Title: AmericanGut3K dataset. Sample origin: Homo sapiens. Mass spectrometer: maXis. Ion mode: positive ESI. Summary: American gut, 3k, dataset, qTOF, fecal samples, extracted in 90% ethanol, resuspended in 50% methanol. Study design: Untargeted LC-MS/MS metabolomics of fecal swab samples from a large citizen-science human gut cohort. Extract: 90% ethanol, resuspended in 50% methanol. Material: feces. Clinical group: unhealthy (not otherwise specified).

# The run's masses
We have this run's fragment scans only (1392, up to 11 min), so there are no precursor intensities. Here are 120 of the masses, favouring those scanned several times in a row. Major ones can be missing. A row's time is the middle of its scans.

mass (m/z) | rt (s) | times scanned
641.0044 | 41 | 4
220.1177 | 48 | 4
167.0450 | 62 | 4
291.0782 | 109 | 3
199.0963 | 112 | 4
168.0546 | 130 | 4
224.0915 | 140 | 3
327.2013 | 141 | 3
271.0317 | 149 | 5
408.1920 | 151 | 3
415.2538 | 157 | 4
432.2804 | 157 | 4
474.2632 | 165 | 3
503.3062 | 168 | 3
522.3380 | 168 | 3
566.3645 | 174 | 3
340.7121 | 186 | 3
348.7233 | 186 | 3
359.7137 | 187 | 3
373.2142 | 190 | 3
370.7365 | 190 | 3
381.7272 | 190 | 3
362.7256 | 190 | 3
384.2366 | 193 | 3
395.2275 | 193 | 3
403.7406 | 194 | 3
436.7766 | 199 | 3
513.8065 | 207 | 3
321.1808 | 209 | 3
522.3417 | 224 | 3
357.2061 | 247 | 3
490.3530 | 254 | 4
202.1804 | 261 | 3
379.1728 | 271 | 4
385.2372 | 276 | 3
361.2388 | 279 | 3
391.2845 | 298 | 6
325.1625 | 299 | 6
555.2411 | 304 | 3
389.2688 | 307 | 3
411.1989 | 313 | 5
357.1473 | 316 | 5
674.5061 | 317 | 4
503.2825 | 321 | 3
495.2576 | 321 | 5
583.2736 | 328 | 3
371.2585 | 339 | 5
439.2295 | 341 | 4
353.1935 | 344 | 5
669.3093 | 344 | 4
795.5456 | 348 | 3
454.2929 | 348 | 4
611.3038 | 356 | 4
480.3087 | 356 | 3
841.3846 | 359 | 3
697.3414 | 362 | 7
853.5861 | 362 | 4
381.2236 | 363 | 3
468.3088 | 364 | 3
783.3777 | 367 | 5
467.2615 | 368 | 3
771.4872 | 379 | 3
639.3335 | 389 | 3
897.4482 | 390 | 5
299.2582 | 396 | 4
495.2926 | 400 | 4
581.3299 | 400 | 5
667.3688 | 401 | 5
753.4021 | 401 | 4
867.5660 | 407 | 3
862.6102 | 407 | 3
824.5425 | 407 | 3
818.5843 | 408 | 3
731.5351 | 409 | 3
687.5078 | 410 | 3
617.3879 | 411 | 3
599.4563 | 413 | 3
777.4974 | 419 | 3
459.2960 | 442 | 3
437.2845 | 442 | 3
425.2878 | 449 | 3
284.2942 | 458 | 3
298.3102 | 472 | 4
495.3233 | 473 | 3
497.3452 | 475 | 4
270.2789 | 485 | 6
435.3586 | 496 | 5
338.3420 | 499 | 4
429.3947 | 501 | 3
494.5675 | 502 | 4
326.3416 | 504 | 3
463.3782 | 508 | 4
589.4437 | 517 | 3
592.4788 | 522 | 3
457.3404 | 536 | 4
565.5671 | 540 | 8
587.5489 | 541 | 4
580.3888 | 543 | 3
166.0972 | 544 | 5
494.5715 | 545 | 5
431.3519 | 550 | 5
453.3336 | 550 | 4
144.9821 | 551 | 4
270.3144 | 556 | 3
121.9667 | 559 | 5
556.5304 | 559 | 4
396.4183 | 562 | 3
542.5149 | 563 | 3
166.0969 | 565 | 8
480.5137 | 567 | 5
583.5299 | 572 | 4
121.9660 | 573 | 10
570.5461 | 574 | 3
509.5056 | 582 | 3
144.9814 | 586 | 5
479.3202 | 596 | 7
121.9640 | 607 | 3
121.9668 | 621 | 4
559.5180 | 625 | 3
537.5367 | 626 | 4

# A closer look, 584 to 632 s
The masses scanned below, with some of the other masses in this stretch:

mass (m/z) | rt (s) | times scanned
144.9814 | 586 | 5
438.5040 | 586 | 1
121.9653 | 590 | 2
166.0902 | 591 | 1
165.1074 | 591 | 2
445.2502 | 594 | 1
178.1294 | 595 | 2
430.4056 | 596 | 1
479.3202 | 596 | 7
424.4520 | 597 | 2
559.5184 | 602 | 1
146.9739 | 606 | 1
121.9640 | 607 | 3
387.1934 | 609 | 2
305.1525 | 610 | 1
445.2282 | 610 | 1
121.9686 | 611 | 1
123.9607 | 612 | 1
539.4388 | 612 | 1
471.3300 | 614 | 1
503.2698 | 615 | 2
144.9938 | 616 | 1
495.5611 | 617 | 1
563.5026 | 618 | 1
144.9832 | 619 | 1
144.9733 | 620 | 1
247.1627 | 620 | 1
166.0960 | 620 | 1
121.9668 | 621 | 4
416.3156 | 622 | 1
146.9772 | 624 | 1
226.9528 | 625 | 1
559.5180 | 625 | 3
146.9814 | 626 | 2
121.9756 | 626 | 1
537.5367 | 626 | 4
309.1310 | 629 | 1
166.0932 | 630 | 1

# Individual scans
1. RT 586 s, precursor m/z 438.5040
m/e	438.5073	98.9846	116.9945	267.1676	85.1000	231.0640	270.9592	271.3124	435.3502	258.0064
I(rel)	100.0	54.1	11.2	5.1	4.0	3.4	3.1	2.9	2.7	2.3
Likely inorganic or metal-containing ion. (p = 0.80)

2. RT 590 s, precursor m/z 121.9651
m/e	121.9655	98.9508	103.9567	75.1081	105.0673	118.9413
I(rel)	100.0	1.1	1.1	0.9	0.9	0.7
Likely inorganic or metal-containing ion. A better scan would help confirm this. (p = 0.57)

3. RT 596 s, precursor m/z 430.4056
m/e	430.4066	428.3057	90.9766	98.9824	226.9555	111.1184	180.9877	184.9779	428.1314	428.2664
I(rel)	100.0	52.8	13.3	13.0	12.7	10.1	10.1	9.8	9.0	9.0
Ion formula probably C29H52NO+. A better scan would help confirm this.

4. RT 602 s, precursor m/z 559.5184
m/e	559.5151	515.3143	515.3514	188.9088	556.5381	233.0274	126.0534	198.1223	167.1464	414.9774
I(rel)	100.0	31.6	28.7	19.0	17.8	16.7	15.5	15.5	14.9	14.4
Ion formula probably C34H68N2NaO2+. This ion alone may not settle the call.

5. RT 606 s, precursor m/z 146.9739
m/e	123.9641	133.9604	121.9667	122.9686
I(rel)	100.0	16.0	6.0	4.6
Likely inorganic or metal-containing ion. (p = 0.80)

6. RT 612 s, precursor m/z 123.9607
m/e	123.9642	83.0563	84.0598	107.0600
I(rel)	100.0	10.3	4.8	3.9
Likely inorganic or metal-containing ion. A better scan would help confirm this. (p = 0.56)

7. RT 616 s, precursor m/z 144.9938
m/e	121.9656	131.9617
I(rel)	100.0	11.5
Likely inorganic or metal-containing ion. (p = 0.80)

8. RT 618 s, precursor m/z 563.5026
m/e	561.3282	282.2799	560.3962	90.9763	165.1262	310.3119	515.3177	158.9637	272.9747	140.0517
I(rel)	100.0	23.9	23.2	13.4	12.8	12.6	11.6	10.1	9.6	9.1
The ion is C36H67O4+. A better scan would help confirm this. Some main peaks are unassigned, so the spectrum may be mixed.

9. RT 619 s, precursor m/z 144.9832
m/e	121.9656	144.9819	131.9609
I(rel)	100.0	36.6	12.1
Ion formula probably C5H2N2NaS+. This spectrum alone may not be enough to confirm it. Some main peaks are unassigned, so the spectrum may be mixed.

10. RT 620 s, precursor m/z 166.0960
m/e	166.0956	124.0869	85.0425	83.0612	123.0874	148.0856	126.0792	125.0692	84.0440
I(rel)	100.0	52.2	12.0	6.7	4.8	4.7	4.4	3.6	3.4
Low-mass fragments fit 84.0440 C4H6NO+, 83.0612 C4H7N2+. Formula: undetermined. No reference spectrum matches.

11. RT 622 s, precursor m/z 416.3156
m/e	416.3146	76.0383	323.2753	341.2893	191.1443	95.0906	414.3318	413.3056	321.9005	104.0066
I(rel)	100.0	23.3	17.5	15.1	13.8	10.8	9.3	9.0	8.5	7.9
The ion is C26H42NO3+. A better scan would help confirm this.

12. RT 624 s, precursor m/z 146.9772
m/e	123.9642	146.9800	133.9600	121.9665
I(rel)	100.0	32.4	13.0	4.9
Likely inorganic or metal-containing ion. (p = 0.80)

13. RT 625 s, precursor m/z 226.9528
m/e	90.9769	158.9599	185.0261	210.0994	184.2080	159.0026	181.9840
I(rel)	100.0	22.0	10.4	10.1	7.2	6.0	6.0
Likely salt cluster ion. (p = 0.97)

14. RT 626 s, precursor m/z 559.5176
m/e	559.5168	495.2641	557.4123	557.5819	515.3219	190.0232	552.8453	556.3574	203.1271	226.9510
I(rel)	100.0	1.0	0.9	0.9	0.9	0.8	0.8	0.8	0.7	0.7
The ion is C34H68N2NaO2+. This ion alone may not settle the call.

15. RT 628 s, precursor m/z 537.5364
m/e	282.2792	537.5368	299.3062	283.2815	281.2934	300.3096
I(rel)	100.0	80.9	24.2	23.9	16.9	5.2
[M+H]+ of C34H68N2O2; a weak lead is N-[2-(hexadecanoylamino)ethyl]hexadecanamide, CCCCCCCCCCCCCCCC(=O)NCCNC(=O)CCCCCCCCCCCCCCC or something close to it. (p = 0.68). Class: Fatty Acyls.
Peaks:
m/z 281.2934 C18H37N2+
m/z 282.2792 C18H36NO+
m/z 299.3062 C18H39N2O+
m/z 537.5368 C34H69N2O2+ (precursor)

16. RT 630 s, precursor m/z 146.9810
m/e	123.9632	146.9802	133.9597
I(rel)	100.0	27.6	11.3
Likely inorganic or metal-containing ion. (p = 0.80)

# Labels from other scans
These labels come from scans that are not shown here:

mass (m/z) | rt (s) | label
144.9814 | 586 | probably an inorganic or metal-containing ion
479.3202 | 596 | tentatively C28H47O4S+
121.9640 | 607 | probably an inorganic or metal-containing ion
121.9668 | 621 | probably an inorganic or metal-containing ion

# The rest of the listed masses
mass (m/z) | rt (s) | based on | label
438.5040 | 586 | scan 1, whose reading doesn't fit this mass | unassigned
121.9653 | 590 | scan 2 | probably an inorganic or metal-containing ion
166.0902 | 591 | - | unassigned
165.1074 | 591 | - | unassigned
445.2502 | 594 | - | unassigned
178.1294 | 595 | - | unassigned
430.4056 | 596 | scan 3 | tentatively C29H52NO+
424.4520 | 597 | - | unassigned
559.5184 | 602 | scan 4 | tentatively C34H68N2NaO2+
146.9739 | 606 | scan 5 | probably an inorganic or metal-containing ion
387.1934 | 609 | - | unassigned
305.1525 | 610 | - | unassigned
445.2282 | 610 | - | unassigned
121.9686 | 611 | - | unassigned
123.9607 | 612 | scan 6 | probably an inorganic or metal-containing ion
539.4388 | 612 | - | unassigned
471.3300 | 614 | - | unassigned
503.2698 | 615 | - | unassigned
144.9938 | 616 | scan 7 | probably an inorganic or metal-containing ion
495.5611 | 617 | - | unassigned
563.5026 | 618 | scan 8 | probably C36H67O4+ (the spectrum may be mixed)
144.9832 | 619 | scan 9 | tentatively C5H2N2NaS+ (the spectrum may be mixed)
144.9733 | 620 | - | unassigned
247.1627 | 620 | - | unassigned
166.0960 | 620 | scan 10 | unassigned
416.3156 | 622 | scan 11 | probably C26H42NO3+
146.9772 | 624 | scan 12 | probably an inorganic or metal-containing ion
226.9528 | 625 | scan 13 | probably a salt cluster ion
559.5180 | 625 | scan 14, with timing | probably [M+Na]+ of the molecule that gives 537.5367 (tentatively N-[2-(hexadecanoylamino)ethyl]hexadecanamide or an isomer), usually a lab contaminant
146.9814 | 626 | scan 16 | probably an inorganic or metal-containing ion
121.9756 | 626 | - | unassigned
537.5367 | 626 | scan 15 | tentatively N-[2-(hexadecanoylamino)ethyl]hexadecanamide or an isomer, C34H68N2O2 [M+H]+, usually a lab contaminant
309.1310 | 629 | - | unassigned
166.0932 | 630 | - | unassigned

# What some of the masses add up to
- At 626 s, 2 masses probably come from one molecule, tentatively N-[2-(hexadecanoylamino)ethyl]hexadecanamide or an isomer (C34H68N2O2), usually a lab contaminant: 537.5367 [M+H]+ and 559.5180 [M+Na]+.